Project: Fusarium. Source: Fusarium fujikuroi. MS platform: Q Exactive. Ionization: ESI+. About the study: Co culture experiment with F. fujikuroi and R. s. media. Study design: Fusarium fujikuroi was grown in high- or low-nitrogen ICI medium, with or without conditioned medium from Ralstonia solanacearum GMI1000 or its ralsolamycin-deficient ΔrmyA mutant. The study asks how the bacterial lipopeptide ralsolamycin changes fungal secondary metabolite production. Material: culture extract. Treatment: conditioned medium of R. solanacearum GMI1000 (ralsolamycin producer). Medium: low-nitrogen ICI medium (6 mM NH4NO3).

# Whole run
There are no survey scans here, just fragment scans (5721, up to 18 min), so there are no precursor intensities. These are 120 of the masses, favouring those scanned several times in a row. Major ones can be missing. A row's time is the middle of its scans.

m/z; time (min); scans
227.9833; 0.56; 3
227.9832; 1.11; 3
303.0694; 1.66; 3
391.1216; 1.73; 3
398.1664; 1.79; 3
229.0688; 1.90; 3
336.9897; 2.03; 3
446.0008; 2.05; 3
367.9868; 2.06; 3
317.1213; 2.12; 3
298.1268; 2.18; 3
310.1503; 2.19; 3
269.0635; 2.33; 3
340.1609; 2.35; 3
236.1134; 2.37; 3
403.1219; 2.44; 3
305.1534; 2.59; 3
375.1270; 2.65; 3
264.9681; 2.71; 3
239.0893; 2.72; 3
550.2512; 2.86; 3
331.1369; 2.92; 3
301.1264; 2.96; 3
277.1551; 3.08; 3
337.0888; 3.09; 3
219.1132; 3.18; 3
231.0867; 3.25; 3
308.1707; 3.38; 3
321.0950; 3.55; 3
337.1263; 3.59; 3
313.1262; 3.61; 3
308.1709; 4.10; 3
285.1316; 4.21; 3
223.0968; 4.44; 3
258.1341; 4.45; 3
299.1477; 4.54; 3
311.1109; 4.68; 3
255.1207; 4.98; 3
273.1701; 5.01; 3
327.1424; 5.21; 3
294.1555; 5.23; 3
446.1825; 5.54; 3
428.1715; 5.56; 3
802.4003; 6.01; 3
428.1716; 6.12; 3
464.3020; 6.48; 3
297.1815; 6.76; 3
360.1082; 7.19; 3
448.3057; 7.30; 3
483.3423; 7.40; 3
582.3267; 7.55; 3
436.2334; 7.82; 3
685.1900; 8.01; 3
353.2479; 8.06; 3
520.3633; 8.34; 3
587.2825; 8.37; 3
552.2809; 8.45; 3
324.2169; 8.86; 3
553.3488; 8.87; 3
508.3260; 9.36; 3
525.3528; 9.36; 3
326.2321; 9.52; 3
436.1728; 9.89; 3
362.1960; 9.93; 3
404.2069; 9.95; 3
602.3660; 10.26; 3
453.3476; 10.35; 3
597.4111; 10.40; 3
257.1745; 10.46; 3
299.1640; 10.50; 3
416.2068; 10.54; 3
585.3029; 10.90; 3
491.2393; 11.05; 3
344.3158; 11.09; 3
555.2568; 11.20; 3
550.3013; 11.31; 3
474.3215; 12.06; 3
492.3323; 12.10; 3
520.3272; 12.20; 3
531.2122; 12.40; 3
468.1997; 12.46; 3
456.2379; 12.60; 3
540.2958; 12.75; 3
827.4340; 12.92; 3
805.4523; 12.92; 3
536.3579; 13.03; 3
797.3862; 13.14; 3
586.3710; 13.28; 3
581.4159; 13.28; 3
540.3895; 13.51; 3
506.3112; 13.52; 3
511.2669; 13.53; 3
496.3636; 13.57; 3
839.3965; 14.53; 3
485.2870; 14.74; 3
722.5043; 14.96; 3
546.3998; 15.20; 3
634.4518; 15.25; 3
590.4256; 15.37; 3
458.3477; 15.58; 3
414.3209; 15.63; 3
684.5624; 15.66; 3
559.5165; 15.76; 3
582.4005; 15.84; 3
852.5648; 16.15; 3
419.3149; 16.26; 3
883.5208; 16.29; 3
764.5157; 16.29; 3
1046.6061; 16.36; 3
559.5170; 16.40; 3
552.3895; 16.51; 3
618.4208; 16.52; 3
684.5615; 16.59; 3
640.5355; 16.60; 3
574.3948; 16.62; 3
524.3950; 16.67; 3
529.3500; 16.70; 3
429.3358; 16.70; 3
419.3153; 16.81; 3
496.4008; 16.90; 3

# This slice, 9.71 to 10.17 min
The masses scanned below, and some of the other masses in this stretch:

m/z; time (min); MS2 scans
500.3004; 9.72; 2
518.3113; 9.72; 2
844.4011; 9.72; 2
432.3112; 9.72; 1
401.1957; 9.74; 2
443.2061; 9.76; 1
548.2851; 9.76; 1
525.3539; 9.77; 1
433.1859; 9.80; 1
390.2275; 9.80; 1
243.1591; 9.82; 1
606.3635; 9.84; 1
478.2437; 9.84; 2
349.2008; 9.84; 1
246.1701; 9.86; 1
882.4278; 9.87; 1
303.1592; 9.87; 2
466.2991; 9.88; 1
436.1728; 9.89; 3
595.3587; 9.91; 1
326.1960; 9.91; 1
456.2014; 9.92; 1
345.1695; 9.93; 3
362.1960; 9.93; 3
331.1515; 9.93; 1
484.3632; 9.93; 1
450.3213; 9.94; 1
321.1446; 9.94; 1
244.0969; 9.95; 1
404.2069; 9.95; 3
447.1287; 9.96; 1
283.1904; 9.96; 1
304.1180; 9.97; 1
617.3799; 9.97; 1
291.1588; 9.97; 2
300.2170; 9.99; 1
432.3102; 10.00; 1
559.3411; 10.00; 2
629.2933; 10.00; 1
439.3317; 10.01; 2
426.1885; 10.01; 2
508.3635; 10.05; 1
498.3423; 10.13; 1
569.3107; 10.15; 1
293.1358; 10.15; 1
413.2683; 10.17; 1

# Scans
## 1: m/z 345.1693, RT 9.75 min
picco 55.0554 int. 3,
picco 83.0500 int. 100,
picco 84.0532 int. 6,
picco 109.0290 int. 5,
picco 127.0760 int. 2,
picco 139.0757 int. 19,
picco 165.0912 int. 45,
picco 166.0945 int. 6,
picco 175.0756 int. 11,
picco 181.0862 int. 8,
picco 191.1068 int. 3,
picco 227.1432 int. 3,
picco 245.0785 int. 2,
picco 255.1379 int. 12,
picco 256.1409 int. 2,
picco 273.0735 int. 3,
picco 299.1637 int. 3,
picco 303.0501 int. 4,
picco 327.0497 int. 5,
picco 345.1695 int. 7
Composition C20H25O5+; not identified further. Estimated probability 1.00.
Fragment ions:
345.1695 = precursor
255.1379 = C17H19O2+ (C3H6O3 lost)
181.0862 = C10H13O3+ (C10H12O2 lost)
175.0756 = C11H11O2+ (C9H14O3 lost)
165.0912 = C10H13O2+ (C10H12O3 lost)
139.0757 = C8H11O2+
109.0290 = C6H5O2+
83.0500 = C5H7O+

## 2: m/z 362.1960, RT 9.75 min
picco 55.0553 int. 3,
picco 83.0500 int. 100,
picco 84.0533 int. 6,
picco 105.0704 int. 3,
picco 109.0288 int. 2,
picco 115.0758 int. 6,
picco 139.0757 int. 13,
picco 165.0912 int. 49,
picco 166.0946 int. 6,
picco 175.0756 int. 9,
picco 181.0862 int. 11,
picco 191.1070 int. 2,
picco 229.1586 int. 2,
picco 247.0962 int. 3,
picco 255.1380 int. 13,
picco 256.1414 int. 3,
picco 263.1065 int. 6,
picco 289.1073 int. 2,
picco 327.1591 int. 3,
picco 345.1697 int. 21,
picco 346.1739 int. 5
Ion C20H28NO5+, likely [M+NH4]+ of C20H24O5; structure open. Estimated probability 0.99.
Fragment ions:
345.1697 = C20H25O5+ (NH3 lost)
263.1065 = C18H15O2+
255.1380 = C17H19O2+ (C3H9NO3 lost)
181.0862 = C10H13O3+ (C10H15NO2 lost)
175.0756 = C11H11O2+ (C9H17NO3 lost)
165.0912 = C10H13O2+ (C10H15NO3 lost)
139.0757 = C8H11O2+
115.0758 = C6H11O2+
83.0500 = C5H7O+

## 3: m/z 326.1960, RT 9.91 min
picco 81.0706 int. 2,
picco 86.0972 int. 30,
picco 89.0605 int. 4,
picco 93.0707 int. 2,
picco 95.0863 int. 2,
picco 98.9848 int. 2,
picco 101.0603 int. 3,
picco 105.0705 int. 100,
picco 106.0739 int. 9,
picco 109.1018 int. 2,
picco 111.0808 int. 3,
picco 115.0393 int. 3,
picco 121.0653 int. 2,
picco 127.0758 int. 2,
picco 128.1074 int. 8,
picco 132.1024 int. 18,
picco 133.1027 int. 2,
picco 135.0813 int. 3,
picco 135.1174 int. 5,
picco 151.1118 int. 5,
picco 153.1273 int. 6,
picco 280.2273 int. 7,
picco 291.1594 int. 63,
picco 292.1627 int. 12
Best ion formula, uncertain: C17H28NO5+. Estimated probability 0.74.
Fragment ions:
291.1594 = C17H23O4+ (H2O + NH3 lost)
153.1273 = C10H17O+ (C7H11NO4 lost)
151.1118 = C10H15O+ (C7H13NO4 lost)
135.1174 = C10H15+ (C7H13NO5 lost)
105.0705 = C8H9+

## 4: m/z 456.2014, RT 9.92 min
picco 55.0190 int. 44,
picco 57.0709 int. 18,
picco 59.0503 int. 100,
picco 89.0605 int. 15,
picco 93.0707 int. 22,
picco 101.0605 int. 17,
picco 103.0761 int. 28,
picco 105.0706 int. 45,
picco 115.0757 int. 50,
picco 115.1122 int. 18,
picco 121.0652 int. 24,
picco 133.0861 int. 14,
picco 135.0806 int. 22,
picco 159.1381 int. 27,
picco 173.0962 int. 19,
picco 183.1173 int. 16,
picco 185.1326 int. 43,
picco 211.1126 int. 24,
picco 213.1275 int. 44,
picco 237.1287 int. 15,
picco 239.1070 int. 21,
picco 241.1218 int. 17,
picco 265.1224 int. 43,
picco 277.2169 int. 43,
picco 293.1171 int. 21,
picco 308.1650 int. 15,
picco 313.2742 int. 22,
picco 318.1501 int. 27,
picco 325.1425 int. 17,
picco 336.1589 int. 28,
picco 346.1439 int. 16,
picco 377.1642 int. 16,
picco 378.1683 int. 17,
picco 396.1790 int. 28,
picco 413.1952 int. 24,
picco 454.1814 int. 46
Best ion formula, uncertain: C25H30NO7+. Estimated probability 0.79.
Fragment ions:
413.1952 = C24H29O6+ (HNCO lost)
378.1683 = C20H26O7+•
377.1642 = C23H23NO4+•
346.1439 = C22H20NO3+
336.1589 = C21H22NO3+ (C4H8O4 lost)
318.1501 = C21H20NO2+ (C4H10O5 lost)
308.1650 = C20H22NO2+ (C5H8O5 lost)
293.1171 = C19H17O3+ (C6H13NO4 lost)
265.1224 = C18H17O2+ (C7H13NO5 lost)
241.1218 = C16H17O2+
239.1070 = C16H15O2+
237.1287 = C17H17O+
213.1275 = C15H17O+
211.1126 = C15H15O+
185.1326 = C14H17+
183.1173 = C14H15+
173.0962 = C12H13O+
159.1381 = C9H19O2+
135.0806 = C9H11O+
121.0652 = C8H9O+
115.1122 = C7H15O+
115.0757 = C6H11O2+
105.0706 = C8H9+
103.0761 = C5H11O2+
101.0605 = C5H9O2+
93.0707 = C7H9+
59.0503 = C3H7O+
57.0709 = C4H9+

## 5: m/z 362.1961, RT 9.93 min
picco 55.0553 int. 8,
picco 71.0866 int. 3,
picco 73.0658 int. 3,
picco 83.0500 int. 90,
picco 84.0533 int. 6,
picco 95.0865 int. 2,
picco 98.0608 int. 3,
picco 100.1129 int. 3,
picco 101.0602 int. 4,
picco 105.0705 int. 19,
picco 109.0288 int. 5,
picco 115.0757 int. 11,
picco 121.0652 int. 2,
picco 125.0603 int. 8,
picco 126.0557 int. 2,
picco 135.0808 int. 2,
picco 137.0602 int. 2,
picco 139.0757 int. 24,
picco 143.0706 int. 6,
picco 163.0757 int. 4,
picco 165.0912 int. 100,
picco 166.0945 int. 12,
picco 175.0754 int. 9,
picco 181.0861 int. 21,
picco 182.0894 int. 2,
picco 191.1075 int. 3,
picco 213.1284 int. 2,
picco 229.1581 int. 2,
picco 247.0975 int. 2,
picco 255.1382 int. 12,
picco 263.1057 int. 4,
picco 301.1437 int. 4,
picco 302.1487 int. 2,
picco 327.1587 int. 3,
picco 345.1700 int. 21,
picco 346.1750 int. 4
Ion C20H28NO5+, likely [M+NH4]+ of C20H24O5; structure open. Estimated probability 0.99.
Fragment ions:
345.1700 = C20H25O5+ (NH3 lost)
301.1437 = C18H21O4+ (C2H7NO lost)
255.1382 = C17H19O2+ (C3H9NO3 lost)
181.0861 = C10H13O3+ (C10H15NO2 lost)
175.0754 = C11H11O2+ (C9H17NO3 lost)
165.0912 = C10H13O2+ (C10H15NO3 lost)
143.0706 = C7H11O3+
139.0757 = C8H11O2+
125.0603 = C7H9O2+
115.0757 = C6H11O2+
109.0288 = C6H5O2+
105.0705 = C8H9+
83.0500 = C5H7O+
55.0553 = C4H7+

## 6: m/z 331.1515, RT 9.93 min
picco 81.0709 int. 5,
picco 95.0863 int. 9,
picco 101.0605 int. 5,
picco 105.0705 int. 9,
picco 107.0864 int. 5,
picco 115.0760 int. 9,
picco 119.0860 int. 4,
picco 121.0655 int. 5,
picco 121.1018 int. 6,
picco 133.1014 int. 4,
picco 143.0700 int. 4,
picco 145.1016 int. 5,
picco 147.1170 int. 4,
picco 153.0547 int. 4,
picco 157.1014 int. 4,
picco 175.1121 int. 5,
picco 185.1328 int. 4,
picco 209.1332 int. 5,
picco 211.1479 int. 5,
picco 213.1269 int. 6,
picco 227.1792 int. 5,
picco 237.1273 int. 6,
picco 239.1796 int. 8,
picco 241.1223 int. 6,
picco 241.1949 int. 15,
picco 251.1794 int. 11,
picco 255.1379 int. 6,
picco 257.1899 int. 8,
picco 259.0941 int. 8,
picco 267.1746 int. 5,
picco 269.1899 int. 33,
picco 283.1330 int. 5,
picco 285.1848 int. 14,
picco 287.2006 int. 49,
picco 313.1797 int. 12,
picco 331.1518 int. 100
Best ion formula, uncertain: C17H24NaO5+. Some main peaks are unassigned, so the spectrum may be mixed.

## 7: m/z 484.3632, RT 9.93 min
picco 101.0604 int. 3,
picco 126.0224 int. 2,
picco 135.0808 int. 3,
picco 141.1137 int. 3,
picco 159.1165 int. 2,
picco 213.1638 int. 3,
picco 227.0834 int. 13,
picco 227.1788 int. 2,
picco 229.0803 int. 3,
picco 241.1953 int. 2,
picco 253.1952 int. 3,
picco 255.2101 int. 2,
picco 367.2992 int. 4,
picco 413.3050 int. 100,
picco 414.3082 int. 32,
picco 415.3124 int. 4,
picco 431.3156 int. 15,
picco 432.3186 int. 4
[M+NH4]+ of C27H46O6; a weak lead is CC(CCCC(C)(O)C(=O)O)C1CCC2C3C(O)CC4CC(O)CCC4(C)C3CC(O)C12C or something close to it. Estimated probability 0.50. Likely class: Steroids and steroid derivatives.
Fragment ions:
431.3156 = C27H43O4+ (2 H2O + NH3 lost)
413.3050 = C27H41O3+

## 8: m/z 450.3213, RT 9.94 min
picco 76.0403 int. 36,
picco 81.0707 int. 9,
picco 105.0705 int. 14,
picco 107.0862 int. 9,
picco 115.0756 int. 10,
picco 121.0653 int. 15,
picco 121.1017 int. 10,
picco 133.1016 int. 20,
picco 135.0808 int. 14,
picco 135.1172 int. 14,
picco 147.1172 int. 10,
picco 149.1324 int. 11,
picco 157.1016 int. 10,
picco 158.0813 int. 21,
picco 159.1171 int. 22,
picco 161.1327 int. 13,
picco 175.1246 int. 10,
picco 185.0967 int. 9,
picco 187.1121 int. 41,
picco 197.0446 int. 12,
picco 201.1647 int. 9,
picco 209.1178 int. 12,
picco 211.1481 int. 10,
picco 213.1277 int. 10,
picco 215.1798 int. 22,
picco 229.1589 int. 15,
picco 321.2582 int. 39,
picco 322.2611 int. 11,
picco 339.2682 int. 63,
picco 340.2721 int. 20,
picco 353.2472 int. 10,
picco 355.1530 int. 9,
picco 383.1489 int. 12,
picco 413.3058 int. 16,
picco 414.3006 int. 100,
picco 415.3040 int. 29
[M+H]+ of C26H43NO5, probably glycodeoxycholic acid, CC(CCC(=O)NCC(=O)O)C1CCC2C3CCC4CC(O)CCC4(C)C3CC(O)C12C. Estimated probability 0.77. Likely class: Steroids and steroid derivatives.
Fragment ions:
414.3006 = C26H40NO3+ (2 H2O lost)
353.2472 = C24H33O2+
339.2682 = C24H35O+
321.2582 = C24H33+
229.1589 = C16H21O+
215.1798 = C16H23+
213.1277 = C15H17O+
211.1481 = C16H19+
209.1178 = C12H17O3+
201.1647 = C15H21+
197.0446 = C9H9O5+
187.1121 = C13H15O+
185.0967 = C13H13O+
161.1327 = C12H17+
159.1171 = C12H15+
158.0813 = C7H12NO3+ (*C(C)CCC(=O)NCC(=O)O)
157.1016 = C12H13+
149.1324 = C11H17+
147.1172 = C11H15+
135.1172 = C10H15+
135.0808 = C9H11O+
133.1016 = C10H13+
121.1017 = C9H13+
121.0653 = C8H9O+
115.0756 = C6H11O2+
107.0862 = C8H11+
105.0705 = C8H9+
81.0707 = C6H9+
76.0403 = C2H6NO2+
Candidates for C26H43NO5 [M+H]+, with the chance of each:
glycodeoxycholic acid, CC(CCC(=O)NCC(=O)O)C1CCC2C3CCC4CC(O)CCC4(C)C3CC(O)C12C: 0.77
not listed: 0.23

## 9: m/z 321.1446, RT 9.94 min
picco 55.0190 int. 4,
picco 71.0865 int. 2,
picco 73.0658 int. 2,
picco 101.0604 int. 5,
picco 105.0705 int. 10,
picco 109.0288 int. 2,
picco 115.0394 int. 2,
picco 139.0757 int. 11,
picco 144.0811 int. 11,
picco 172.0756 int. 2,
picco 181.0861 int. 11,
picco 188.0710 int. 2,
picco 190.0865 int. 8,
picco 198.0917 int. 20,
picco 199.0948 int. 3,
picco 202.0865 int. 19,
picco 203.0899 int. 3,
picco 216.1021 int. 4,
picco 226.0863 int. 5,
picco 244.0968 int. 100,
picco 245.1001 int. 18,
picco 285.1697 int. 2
Ion C16H21N2O5+, likely [M+NH4]+ of C16H17NO5; structure open. Estimated probability 0.93.
Fragment ions:
244.0968 = C14H14NO3+ (C2H7NO2 lost)
226.0863 = C14H12NO2+
216.1021 = C13H14NO2+ (C3H7NO3 lost)
202.0865 = C12H12NO2+ (C4H9NO3 lost)
198.0917 = C13H12NO+ (C3H9NO4 lost)
190.0865 = C11H12NO2+ (C5H9NO3 lost)
181.0861 = C10H13O3+ (C6H8N2O2 lost)
144.0811 = C10H10N+ (C6H11NO5 lost)
139.0757 = C8H11O2+ (C8H10N2O3 lost)
105.0705 = C8H9+
101.0604 = C5H9O2+

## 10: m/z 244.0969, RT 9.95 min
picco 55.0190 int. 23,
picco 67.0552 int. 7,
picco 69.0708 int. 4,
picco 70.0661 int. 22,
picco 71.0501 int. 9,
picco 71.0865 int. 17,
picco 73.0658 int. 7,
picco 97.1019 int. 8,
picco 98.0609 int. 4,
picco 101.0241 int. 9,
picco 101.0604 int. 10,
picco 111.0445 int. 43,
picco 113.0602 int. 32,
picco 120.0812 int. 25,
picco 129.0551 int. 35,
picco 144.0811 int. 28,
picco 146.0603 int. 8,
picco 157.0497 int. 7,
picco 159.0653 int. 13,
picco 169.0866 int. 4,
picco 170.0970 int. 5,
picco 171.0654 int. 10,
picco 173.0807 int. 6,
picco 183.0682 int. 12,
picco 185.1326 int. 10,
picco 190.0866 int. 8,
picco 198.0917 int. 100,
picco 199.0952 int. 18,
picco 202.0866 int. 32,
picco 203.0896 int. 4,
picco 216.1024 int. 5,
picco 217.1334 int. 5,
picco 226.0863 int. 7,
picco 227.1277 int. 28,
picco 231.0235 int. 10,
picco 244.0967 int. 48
Composition C14H14NO3+; not identified further. Estimated probability 0.99.
Fragment ions:
244.0967 = precursor
226.0863 = C14H12NO2+ (H2O lost)
216.1024 = C13H14NO2+ (CO lost)
202.0866 = C12H12NO2+ (C2H2O lost)
198.0917 = C13H12NO+ (CH2O2 lost)
190.0866 = C11H12NO2+ (C3H2O lost)
183.0682 = C12H9NO+•
170.0970 = C12H12N+ (C2H2O3 lost)
146.0603 = C9H8NO+ (C5H6O2 lost)
144.0811 = C10H10N+ (C4H4O3 lost)
129.0551 = C6H9O3+ (C8H5N lost)
120.0812 = C8H10N+ (C6H4O3 lost)
113.0602 = C6H9O2+ (C8H5NO lost)
111.0445 = C6H7O2+ (C8H7NO lost)
101.0604 = C5H9O2+ (C9H5NO lost)
101.0241 = C4H5O3+ (C10H9N lost)
98.0609 = C5H8NO+ (C9H6O2 lost)
73.0658 = C4H9O+ (C10H5NO2 lost)
71.0501 = C4H7O+ (C10H7NO2 lost)
70.0661 = C4H8N+ (C10H6O3 lost)
69.0708 = C5H9+ (C9H5NO3 lost)
67.0552 = C5H7+ (C9H7NO3 lost)
55.0190 = C3H3O+ (C11H11NO2 lost)

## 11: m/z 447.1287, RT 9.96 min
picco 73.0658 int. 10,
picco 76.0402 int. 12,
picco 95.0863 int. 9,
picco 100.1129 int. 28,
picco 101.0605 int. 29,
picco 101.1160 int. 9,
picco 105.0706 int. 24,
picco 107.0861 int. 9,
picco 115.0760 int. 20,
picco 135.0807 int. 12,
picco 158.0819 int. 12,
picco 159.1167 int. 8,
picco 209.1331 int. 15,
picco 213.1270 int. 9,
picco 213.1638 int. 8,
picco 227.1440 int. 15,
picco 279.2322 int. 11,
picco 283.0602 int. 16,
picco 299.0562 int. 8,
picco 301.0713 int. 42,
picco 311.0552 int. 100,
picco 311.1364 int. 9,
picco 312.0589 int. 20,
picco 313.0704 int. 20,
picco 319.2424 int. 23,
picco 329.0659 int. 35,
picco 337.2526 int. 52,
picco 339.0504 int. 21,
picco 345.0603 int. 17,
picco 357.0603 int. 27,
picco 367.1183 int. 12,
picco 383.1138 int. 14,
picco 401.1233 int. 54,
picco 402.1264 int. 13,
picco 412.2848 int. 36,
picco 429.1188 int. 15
Ion C22H23O10+, likely [M+H]+ of C22H22O10; structure open. Estimated probability 0.81.
Fragment ions:
429.1188 = C22H21O9+ (H2O lost)
401.1233 = C21H21O8+ (CH2O2 lost)
383.1138 = C21H19O7+ (CH2O2 + H2O lost)
367.1183 = C21H19O6+ (CH4O4 lost)
357.0603 = C18H13O8+ (C4H10O2 lost)
345.0603 = C17H13O8+ (C5H10O2 lost)
329.0659 = C17H13O7+ (C5H10O3 lost)
313.0704 = C17H13O6+ (C5H10O4 lost)
311.0552 = C17H11O6+ (C5H12O4 lost)
301.0713 = C16H13O6+ (C6H10O4 lost)
299.0562 = C16H11O6+ (C6H12O4 lost)
283.0602 = C16H11O5+ (C6H12O5 lost)
227.1440 = C16H19O+
213.1270 = C15H17O+
209.1331 = C16H17+
159.1167 = C12H15+
135.0807 = C9H11O+
115.0760 = C6H11O2+
107.0861 = C8H11+
105.0706 = C8H9+
101.0605 = C5H9O2+
95.0863 = C7H11+
73.0658 = C4H9O+

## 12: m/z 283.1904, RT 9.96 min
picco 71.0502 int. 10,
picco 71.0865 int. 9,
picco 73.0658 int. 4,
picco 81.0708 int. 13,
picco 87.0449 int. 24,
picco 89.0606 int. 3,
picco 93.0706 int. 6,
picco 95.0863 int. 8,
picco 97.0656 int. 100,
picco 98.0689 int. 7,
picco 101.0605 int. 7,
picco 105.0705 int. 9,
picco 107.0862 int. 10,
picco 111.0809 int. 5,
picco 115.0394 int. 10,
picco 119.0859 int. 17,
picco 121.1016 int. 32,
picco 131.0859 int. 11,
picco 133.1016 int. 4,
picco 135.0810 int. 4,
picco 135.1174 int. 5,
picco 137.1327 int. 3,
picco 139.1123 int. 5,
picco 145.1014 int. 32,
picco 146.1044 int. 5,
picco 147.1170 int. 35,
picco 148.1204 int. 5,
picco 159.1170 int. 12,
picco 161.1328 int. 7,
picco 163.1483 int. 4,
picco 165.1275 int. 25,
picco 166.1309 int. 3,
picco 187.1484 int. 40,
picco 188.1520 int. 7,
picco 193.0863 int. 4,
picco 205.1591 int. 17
Ion C16H27O4+, likely [M+H]+ of C16H26O4; structure open. Estimated probability 0.91.
Fragment ions:
205.1591 = C14H21O+ (C2H6O3 lost)
187.1484 = C14H19+
165.1275 = C11H17O+ (C5H10O3 lost)
163.1483 = C12H19+ (C4H8O4 lost)
161.1328 = C12H17+ (C4H10O4 lost)
147.1170 = C11H15+ (C5H12O4 lost)
145.1014 = C11H13+
139.1123 = C9H15O+ (C7H12O3 lost)
135.1174 = C10H15+ (C6H12O4 lost)
135.0810 = C9H11O+ (C7H16O3 lost)
133.1016 = C10H13+ (C6H14O4 lost)
131.0859 = C10H11+
121.1016 = C9H13+ (C7H14O4 lost)
119.0859 = C9H11+ (C7H16O4 lost)
115.0394 = C5H7O3+ (C11H20O lost)
111.0809 = C7H11O+ (C9H16O3 lost)
107.0862 = C8H11+ (C8H16O4 lost)
105.0705 = C8H9+ (C8H18O4 lost)
101.0605 = C5H9O2+ (C11H18O2 lost)
97.0656 = C6H9O+ (C10H18O3 lost)
95.0863 = C7H11+ (C9H16O4 lost)
93.0706 = C7H9+ (C9H18O4 lost)
87.0449 = C4H7O2+ (C12H20O2 lost)
81.0708 = C6H9+
73.0658 = C4H9O+
71.0865 = C5H11+
71.0502 = C4H7O+

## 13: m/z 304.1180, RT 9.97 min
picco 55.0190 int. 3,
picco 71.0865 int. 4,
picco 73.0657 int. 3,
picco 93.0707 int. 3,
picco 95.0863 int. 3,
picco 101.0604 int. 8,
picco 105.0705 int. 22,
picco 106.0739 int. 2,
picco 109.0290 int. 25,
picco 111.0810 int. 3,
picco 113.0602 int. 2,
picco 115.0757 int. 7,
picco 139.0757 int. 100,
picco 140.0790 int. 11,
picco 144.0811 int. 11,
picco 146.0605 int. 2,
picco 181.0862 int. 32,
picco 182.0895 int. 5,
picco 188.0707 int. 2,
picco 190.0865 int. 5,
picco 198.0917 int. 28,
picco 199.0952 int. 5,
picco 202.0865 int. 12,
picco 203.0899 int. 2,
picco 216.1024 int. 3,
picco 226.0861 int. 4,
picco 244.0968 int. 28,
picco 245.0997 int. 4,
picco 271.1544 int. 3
Elutes with scan 9, and the two masses fit one molecule, C16H17NO5, as [M+NH4]+ there and [M+H]+ here. So this ion is probably C16H18NO5+.
Fragment ions:
244.0968 = C14H14NO3+ (C2H4O2 lost)
226.0861 = C14H12NO2+ (C2H6O3 lost)
202.0865 = C12H12NO2+ (C4H6O3 lost)
198.0917 = C13H12NO+ (C3H6O4 lost)
190.0865 = C11H12NO2+ (C5H6O3 lost)
181.0862 = C10H13O3+ (C6H5NO2 lost)
144.0811 = C10H10N+ (C6H8O5 lost)
139.0757 = C8H11O2+ (C8H7NO3 lost)
115.0757 = C6H11O2+ (C10H7NO3 lost)
109.0290 = C6H5O2+ (C10H13NO3 lost)
105.0705 = C8H9+ (C8H9NO5 lost)
101.0604 = C5H9O2+

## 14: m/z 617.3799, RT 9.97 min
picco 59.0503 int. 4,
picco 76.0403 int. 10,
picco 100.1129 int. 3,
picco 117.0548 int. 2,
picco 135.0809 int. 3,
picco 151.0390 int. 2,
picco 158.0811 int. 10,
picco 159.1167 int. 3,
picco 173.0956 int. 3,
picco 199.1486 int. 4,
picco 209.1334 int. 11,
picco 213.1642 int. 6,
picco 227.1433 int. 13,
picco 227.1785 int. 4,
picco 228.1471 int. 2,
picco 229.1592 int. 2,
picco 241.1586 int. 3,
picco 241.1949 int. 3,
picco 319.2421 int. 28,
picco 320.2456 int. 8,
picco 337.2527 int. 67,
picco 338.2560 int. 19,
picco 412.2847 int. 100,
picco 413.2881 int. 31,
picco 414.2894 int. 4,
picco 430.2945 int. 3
Low-mass fragments fit 76.0403 C2H6NO2+. Ranked ion formulas (unconfirmed): C34H53N2O8+, score 0.19. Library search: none.

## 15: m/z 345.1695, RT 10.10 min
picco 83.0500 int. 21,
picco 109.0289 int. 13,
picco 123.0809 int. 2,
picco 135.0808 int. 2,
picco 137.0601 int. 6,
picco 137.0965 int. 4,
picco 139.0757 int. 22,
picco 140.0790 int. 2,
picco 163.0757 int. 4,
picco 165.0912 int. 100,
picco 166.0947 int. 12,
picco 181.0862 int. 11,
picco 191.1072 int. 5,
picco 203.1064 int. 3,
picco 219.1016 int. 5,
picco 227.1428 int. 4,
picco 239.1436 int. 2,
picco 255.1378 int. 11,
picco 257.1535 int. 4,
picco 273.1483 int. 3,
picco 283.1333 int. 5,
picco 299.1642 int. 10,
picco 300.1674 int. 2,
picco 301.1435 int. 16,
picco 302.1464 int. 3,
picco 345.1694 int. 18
Composition C20H25O5+; not identified further. Estimated probability 0.99.
Fragment ions:
345.1694 = precursor
301.1435 = C18H21O4+ (C2H4O lost)
299.1642 = C19H23O3+ (CH2O2 lost)
283.1333 = C18H19O3+ (C2H6O2 lost)
255.1378 = C17H19O2+ (C3H6O3 lost)
227.1428 = C16H19O+ (C4H6O4 lost)
219.1016 = C13H15O3+ (C7H10O2 lost)
191.1072 = C12H15O2+ (C8H10O3 lost)
181.0862 = C10H13O3+ (C10H12O2 lost)
165.0912 = C10H13O2+ (C10H12O3 lost)
163.0757 = C10H11O2+ (C10H14O3 lost)
139.0757 = C8H11O2+
137.0965 = C9H13O+
137.0601 = C8H9O2+
109.0289 = C6H5O2+
83.0500 = C5H7O+

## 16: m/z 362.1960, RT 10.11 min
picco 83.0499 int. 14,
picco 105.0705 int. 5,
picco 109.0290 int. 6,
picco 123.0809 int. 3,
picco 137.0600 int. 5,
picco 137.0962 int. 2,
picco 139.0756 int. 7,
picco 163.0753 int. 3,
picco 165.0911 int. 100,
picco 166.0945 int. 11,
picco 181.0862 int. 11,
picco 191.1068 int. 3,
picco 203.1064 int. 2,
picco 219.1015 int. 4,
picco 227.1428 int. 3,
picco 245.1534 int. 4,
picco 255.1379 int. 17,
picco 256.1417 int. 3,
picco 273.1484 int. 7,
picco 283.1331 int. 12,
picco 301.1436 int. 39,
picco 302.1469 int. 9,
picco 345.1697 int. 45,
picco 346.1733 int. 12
Composition C20H28NO5+; not identified further. May be an in-source fragment. Estimated probability 1.00.
Fragment ions:
345.1697 = C20H25O5+ (NH3 lost)
301.1436 = C18H21O4+ (C2H7NO lost)
283.1331 = C18H19O3+
273.1484 = C17H21O3+ (C3H7NO2 lost)
255.1379 = C17H19O2+ (C3H9NO3 lost)
245.1534 = C16H21O2+ (C4H7NO3 lost)
181.0862 = C10H13O3+ (C10H15NO2 lost)
165.0911 = C10H13O2+ (C10H15NO3 lost)
139.0756 = C8H11O2+
137.0600 = C8H9O2+
109.0290 = C6H5O2+
105.0705 = C8H9+
83.0499 = C5H7O+

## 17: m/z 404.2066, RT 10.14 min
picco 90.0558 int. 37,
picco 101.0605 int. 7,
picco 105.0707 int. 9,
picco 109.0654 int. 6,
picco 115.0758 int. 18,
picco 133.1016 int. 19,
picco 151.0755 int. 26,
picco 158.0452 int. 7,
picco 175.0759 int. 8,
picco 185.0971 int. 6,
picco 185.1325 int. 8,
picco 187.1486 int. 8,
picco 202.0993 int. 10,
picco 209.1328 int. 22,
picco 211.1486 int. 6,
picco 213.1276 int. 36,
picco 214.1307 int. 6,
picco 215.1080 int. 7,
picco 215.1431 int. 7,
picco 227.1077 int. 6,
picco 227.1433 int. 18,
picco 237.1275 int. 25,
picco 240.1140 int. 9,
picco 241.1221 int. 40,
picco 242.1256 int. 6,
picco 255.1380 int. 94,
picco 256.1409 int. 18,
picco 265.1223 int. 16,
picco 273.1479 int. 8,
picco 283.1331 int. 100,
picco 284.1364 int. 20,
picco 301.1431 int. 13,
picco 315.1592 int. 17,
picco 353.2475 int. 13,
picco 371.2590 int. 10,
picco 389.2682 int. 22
Ion C22H30NO6+, likely [M+H]+ of C22H29NO6; structure open. Estimated probability 0.86.
Fragment ions:
315.1592 = C19H23O4+ (C3H7NO2 lost)
301.1431 = C18H21O4+ (C4H9NO2 lost)
283.1331 = C18H19O3+ (C4H11NO3 lost)
255.1380 = C17H19O2+ (C5H11NO4 lost)
241.1221 = C16H17O2+ (C6H13NO4 lost)
237.1275 = C17H17O+ (C5H13NO5 lost)
227.1433 = C16H19O+ (C6H11NO5 lost)
227.1077 = C15H15O2+ (C7H15NO4 lost)
215.1431 = C15H19O+ (C7H11NO5 lost)
215.1080 = C14H15O2+ (C8H15NO4 lost)
213.1276 = C15H17O+ (C7H13NO5 lost)
211.1486 = C16H19+ (C6H11NO6 lost)
209.1328 = C16H17+ (C6H13NO6 lost)
187.1486 = C14H19+
185.1325 = C14H17+
185.0971 = C13H13O+
175.0759 = C11H11O2+
158.0452 = C6H8NO4+
151.0755 = C9H11O2+
133.1016 = C10H13+
115.0758 = C6H11O2+
109.0654 = C7H9O+
105.0707 = C8H9+
101.0605 = C5H9O2+
90.0558 = C3H8NO2+

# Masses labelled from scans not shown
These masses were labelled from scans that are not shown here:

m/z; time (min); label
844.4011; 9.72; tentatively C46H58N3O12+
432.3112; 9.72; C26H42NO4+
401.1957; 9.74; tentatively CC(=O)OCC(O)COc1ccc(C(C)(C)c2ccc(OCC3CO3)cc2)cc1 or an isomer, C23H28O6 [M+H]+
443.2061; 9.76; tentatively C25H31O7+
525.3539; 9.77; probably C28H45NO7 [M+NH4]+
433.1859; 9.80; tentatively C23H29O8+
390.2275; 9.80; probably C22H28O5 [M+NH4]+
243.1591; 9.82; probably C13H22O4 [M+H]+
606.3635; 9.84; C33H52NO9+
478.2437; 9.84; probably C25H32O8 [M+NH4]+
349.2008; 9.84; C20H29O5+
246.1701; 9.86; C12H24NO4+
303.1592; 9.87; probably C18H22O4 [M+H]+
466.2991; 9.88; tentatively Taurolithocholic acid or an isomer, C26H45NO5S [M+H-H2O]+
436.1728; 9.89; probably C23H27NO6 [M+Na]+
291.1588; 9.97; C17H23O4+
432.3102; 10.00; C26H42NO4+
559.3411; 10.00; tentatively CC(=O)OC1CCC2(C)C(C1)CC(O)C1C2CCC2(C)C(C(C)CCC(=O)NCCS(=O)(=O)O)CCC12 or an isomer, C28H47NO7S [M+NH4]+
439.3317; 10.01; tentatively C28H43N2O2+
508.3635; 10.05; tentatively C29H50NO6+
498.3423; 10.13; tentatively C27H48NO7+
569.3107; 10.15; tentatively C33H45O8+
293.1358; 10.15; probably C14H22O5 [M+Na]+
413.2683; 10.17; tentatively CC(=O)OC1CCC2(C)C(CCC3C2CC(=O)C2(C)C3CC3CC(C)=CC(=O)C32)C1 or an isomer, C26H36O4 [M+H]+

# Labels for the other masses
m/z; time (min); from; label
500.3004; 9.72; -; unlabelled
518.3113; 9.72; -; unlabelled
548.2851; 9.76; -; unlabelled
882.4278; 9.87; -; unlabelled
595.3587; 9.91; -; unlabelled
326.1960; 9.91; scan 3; tentatively C17H28NO5+
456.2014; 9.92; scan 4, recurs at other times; tentatively C25H30NO7+ (perhaps background, or a peak's tail)
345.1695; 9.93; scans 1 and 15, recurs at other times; C20H25O5+ (perhaps background, or a peak's tail)
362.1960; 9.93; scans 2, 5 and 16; probably C20H24O5 [M+NH4]+
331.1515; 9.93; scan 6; tentatively C17H24NaO5+ (the spectrum may be mixed)
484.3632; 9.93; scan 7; tentatively CC(CCCC(C)(O)C(=O)O)C1CCC2C3C(O)CC4CC(O)CCC4(C)C3CC(O)C12C or an isomer, C27H46O6 [M+NH4]+
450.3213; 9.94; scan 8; likely glycodeoxycholic acid, C26H43NO5 [M+H]+
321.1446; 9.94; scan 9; probably C16H17NO5 [M+NH4]+
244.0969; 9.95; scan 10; C14H14NO3+
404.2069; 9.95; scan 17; probably C22H29NO6 [M+H]+
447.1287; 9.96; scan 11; probably C22H22O10 [M+H]+
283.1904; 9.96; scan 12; probably C16H26O4 [M+H]+
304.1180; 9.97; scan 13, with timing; probably [M+H]+ of the molecule that gives 321.1446 (C16H17NO5)
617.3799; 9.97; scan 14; unlabelled
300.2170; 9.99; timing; probably [M+NH4]+ of the molecule that gives 283.1904 (C16H26O4)
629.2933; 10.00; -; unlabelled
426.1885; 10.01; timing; probably [M+Na]+ of the molecule that gives 404.2069 (C22H29NO6)

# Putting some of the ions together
- At 9.94 min, 2 masses probably come from one molecule, C16H17NO5: 321.1446 [M+NH4]+ and 304.1180 [M+H]+.
- At 9.95 min, 2 masses probably come from one molecule, C22H29NO6: 404.2069 [M+H]+ and 426.1885 [M+Na]+.
- At 9.96 min, 2 masses probably come from one molecule, C16H26O4: 283.1904 [M+H]+ and 300.2170 [M+NH4]+.